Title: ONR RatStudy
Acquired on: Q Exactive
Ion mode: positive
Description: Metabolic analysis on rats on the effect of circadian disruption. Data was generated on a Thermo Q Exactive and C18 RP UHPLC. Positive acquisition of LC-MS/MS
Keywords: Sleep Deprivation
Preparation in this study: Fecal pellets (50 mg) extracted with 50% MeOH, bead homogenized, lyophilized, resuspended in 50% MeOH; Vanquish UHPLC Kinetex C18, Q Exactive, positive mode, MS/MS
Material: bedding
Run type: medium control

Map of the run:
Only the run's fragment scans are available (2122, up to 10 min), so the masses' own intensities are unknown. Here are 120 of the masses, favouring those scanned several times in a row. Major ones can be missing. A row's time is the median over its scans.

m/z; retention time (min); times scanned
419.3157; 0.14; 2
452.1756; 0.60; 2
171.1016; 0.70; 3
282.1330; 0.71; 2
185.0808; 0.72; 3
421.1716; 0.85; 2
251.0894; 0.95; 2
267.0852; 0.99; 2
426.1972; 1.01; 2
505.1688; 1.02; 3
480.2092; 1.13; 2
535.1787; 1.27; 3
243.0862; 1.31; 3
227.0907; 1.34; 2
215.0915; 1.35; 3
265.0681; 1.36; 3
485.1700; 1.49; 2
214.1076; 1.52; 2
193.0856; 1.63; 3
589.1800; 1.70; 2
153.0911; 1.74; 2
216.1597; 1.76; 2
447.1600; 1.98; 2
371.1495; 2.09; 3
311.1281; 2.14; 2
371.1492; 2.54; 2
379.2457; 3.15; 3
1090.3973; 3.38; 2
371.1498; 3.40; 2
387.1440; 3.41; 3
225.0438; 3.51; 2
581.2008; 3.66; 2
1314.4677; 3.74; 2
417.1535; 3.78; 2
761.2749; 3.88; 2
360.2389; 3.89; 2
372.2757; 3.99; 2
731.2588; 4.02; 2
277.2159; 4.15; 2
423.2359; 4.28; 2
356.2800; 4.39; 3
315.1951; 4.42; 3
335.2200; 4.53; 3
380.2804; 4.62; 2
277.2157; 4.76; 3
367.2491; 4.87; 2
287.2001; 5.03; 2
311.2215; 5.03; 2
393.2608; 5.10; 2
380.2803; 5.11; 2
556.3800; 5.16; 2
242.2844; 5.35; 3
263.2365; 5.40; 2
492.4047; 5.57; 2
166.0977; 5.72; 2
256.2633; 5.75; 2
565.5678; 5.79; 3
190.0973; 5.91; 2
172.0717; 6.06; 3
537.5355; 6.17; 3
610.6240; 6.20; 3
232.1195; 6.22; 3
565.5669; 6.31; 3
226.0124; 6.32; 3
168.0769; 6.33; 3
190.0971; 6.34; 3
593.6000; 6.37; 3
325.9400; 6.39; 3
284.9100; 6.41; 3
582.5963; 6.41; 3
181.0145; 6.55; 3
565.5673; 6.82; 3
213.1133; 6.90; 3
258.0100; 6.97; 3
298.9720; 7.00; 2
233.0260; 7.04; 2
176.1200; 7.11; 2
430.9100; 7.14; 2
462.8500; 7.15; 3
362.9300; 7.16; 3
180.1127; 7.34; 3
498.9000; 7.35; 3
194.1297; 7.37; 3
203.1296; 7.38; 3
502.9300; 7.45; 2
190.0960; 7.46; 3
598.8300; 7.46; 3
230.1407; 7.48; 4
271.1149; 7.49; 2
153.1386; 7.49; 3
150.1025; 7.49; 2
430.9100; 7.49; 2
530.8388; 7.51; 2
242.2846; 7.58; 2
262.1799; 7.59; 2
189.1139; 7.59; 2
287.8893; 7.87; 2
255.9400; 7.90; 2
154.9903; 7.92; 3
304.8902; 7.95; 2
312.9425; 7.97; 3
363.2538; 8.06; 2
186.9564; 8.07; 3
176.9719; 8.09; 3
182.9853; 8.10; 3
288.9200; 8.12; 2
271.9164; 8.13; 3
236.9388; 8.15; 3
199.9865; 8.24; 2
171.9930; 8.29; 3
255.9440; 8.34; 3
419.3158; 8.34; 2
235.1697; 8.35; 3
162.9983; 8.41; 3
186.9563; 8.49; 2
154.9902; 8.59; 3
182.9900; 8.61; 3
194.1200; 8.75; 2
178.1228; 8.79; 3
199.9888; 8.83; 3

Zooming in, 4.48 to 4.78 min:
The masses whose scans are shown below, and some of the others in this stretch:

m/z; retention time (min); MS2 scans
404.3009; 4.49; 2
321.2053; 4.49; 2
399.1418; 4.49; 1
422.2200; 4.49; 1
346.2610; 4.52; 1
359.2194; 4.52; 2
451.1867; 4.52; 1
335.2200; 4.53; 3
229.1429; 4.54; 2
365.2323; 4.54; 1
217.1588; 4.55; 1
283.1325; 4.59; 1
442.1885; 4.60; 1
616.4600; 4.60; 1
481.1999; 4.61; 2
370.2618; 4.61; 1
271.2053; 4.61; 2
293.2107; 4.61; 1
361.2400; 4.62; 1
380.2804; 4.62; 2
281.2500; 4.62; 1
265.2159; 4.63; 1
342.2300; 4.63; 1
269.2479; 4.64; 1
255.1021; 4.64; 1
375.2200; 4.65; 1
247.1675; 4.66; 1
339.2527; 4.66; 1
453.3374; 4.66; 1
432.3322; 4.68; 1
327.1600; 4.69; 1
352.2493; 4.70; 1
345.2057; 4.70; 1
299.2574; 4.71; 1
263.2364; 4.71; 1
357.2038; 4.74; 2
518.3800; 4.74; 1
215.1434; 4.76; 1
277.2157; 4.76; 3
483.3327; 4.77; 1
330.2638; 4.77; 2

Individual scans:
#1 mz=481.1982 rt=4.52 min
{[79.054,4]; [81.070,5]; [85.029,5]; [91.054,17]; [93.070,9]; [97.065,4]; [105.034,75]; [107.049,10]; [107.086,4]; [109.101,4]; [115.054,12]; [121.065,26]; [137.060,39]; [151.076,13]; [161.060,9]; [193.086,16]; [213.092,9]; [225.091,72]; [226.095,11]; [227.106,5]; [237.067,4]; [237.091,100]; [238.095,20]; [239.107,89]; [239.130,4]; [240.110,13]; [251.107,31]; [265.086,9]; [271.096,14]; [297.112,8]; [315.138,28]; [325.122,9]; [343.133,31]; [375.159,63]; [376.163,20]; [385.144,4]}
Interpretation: Ion C31H29O5+, likely [M+H]+ of C31H28O5; structure open.

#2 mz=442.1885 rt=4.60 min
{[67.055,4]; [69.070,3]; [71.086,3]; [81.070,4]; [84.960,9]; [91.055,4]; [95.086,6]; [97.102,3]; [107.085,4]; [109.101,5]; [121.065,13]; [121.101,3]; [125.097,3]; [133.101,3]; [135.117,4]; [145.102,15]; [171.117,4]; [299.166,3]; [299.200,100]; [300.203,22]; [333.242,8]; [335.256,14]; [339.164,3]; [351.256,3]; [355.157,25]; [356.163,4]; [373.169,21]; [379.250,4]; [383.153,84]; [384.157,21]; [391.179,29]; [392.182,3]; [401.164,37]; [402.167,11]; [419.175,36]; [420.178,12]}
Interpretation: Fragments with one fitting formula: 145.102 C11H13+, 95.086 C7H11+.

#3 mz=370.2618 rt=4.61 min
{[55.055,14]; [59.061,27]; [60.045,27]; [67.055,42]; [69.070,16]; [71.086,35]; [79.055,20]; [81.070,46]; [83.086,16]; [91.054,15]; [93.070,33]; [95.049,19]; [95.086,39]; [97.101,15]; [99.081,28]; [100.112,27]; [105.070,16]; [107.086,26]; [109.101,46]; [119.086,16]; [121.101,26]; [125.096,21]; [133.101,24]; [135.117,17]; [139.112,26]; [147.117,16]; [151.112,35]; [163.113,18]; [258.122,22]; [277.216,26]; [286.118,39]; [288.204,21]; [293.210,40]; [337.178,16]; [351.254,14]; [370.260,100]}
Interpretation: Fragments: 293.210 C18H29O3+, 109.101 C8H13+, 95.086 C7H11+, 81.070 C6H9+, 71.086 C5H11+, 67.055 C5H7+. Tentative composition C20H36NO5+.

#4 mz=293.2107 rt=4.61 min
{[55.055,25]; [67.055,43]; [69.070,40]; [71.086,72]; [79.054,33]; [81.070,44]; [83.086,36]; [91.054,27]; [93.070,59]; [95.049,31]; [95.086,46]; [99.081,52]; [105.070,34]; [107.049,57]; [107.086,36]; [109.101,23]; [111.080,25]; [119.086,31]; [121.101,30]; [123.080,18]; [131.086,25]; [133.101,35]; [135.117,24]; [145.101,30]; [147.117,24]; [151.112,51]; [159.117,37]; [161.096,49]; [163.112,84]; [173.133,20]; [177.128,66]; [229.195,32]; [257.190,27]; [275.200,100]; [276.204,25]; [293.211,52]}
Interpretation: Assigned ions: 275.200 C18H27O2+, 163.112 C11H15O+, 71.086 C5H11+. Ion formula C18H29O3+; adduct and structure open.

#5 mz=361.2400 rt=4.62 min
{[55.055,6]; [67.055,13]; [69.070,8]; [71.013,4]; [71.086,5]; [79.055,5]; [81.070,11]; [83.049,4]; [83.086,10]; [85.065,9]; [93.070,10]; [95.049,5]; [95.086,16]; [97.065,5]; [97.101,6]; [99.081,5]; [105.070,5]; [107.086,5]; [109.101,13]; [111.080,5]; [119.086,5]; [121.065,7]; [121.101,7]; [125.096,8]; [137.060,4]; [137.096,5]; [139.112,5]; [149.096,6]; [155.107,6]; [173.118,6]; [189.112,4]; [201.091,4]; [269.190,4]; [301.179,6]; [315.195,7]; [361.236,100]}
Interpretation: Ranked ion formulas (unconfirmed): C19H37O4S+, score 0.17. Fragments with one fitting formula: 109.101 C8H13+, 95.086 C7H11+, 93.070 C7H9+, 81.070 C6H9+, 67.055 C5H7+.

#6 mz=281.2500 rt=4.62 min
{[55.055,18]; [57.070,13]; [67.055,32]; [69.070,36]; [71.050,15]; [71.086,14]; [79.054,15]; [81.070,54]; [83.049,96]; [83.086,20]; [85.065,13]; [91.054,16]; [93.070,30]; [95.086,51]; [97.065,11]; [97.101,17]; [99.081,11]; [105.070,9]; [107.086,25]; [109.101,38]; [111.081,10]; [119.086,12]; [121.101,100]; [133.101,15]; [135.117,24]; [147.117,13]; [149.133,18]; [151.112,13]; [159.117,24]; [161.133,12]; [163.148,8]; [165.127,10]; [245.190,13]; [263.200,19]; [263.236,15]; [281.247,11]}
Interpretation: Fragments with one fitting formula: 81.070 C6H9+, 71.050 C4H7O+, 69.070 C5H9+, 67.055 C5H7+, 55.055 C4H7+.

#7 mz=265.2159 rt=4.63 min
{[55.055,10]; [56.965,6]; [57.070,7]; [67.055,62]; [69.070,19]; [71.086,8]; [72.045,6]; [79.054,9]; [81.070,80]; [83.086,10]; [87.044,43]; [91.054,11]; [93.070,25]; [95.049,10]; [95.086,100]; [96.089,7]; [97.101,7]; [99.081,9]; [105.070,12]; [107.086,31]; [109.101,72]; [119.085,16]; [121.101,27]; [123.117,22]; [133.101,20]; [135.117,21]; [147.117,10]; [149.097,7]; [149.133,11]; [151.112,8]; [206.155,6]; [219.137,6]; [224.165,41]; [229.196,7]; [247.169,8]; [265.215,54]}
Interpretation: Ion formula C17H29O2+; adduct and structure open.

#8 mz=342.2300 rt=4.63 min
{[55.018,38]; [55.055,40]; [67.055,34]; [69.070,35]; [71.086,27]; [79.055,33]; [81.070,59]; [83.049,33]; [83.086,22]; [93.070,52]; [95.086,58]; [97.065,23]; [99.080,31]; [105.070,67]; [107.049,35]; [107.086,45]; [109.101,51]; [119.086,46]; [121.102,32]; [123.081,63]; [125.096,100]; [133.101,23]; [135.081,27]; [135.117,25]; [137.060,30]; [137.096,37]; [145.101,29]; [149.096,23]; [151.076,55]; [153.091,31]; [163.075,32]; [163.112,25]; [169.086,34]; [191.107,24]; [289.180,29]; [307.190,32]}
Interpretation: Fragments with one fitting formula: 109.101 C8H13+, 105.070 C8H9+, 95.086 C7H11+, 93.070 C7H9+, 81.070 C6H9+.

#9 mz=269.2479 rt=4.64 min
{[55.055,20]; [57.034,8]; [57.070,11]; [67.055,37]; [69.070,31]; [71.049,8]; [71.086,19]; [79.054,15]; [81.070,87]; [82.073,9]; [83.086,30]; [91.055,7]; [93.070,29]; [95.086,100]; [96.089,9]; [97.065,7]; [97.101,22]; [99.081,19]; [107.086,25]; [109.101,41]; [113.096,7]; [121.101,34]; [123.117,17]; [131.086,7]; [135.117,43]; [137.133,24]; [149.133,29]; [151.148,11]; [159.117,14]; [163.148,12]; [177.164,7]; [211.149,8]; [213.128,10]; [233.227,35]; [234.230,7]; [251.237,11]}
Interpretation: Fragments: 135.117 C10H15+, 95.086 C7H11+, 81.070 C6H9+. Ion formula C17H33O2+; adduct and structure open.

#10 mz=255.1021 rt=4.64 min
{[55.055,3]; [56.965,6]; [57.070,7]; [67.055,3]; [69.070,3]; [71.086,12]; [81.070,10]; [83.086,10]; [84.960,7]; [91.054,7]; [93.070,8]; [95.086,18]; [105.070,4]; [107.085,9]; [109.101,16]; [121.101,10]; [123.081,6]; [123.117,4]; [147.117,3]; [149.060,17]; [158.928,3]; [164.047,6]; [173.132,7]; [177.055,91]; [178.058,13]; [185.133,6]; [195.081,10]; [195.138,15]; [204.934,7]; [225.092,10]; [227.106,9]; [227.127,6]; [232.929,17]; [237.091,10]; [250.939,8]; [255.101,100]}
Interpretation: Fragments: 195.081 C14H11O+, 177.055 C10H9O3+, 149.060 C9H9O2+, 81.070 C6H9+. Ion formula C16H15O3+; adduct and structure open.

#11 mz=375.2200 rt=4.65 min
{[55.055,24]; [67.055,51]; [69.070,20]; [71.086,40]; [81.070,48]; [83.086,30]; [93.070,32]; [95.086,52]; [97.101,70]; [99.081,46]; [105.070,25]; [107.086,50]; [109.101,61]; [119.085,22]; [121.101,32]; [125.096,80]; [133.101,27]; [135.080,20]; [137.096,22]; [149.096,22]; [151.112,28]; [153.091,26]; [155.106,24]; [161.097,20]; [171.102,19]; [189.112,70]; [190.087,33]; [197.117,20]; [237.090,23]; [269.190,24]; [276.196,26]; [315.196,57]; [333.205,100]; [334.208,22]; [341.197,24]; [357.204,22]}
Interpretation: Fragments with one fitting formula: 109.101 C8H13+, 107.086 C8H11+, 97.101 C7H13+, 95.086 C7H11+, 67.055 C5H7+.

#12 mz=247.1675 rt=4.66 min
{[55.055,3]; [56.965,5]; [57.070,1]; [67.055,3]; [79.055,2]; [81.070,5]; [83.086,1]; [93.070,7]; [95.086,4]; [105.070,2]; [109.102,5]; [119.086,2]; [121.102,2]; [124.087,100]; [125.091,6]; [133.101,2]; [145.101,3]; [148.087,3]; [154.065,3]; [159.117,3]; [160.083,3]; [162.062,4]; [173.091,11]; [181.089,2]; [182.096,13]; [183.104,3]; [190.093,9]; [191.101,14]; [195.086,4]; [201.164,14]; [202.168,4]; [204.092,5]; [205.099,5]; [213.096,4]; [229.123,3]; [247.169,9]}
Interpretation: Ion formula C16H23O2+; adduct and structure open. Possibly formed in the source.

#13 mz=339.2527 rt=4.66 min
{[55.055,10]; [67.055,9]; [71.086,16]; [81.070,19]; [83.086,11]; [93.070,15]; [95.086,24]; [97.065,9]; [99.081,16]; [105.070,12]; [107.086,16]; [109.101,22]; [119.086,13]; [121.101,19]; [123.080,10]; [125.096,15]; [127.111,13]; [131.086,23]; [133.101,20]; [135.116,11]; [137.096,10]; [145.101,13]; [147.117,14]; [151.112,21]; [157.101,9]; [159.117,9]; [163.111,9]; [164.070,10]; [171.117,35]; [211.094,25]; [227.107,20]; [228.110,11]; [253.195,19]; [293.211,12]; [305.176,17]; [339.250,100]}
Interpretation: Tentative composition C18H36NaO4+. This ion alone may not settle the call.

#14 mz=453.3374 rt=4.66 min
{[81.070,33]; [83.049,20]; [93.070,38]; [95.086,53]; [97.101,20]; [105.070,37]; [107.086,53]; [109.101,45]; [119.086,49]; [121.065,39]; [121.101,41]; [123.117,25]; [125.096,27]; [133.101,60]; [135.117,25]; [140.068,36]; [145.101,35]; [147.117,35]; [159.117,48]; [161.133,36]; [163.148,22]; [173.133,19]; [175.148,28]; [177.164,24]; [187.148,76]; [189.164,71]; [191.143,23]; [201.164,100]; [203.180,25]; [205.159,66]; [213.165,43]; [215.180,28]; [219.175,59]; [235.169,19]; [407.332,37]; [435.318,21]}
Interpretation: Assigned product ions: 219.175 C15H23O+, 205.159 C14H21O+, 201.164 C15H21+, 189.164 C14H21+, 187.148 C14H19+, 133.101 C10H13+. Ion formula C30H45O3+; adduct and structure open. Likely class: Prenol lipids.

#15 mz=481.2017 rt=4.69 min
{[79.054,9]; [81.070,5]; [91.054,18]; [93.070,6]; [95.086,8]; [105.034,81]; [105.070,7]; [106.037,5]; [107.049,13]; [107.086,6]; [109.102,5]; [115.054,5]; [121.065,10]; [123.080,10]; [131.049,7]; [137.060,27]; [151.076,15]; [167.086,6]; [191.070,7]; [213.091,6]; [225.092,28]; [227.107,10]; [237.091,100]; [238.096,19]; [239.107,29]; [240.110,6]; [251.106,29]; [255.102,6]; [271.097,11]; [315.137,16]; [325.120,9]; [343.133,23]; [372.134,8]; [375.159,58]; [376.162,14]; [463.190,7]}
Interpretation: Peaks explained: 237.091 C16H13O2+, 105.034 C7H5O+. Ion C31H29O5+, likely [M+H]+ of C31H28O5; structure open.

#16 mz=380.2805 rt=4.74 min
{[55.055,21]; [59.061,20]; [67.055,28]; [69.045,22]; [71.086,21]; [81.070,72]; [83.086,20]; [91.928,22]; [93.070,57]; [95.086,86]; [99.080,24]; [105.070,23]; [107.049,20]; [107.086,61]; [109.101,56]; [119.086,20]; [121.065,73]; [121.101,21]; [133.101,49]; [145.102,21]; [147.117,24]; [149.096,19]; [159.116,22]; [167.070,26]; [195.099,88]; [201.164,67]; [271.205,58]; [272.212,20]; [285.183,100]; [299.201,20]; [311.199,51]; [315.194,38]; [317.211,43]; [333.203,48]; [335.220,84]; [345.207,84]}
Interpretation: Ion C22H38NO4+, likely [M+NH4]+ of C22H34O4; structure open. This scan alone may not settle the call.

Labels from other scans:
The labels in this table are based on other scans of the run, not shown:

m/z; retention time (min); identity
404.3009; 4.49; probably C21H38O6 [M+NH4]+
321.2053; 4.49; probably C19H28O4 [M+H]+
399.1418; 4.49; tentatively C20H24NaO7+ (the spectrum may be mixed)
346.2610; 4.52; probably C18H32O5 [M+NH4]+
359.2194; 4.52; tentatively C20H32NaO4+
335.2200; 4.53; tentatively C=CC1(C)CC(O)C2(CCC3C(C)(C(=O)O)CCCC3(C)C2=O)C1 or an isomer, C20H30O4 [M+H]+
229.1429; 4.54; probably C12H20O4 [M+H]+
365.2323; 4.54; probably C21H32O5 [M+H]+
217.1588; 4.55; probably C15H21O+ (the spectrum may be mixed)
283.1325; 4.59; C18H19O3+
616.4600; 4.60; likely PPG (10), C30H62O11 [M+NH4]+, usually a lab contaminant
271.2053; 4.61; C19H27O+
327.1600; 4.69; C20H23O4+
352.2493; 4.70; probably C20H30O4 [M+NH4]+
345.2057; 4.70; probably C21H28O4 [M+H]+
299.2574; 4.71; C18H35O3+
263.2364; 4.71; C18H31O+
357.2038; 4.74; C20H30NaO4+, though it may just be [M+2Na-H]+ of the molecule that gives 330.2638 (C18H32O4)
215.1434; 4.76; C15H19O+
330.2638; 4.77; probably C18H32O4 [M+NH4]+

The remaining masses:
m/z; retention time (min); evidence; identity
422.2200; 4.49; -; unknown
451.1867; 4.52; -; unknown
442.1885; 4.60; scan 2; unknown
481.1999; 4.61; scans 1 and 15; probably C31H28O5 [M+H]+
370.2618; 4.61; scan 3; tentatively C20H36NO5+
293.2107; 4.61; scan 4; C18H29O3+
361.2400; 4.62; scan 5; unknown
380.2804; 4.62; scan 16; probably C22H34O4 [M+NH4]+
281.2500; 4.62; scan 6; unknown
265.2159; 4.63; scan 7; C17H29O2+
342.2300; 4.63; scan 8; unknown
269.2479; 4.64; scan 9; C17H33O2+
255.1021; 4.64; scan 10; C16H15O3+
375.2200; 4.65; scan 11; unknown
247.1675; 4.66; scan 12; probably C16H23O2+
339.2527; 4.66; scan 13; tentatively C18H36NaO4+
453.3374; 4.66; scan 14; C30H45O3+
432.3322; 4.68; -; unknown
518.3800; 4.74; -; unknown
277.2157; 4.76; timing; probably [M+H-2H2O]+ of the molecule that gives 330.2638 (C18H32O4)
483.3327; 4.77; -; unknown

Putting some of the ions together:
- At 4.77 min, 2 masses probably come from one molecule, C18H32O4: 330.2638 [M+NH4]+ and 277.2157 [M+H-2H2O]+.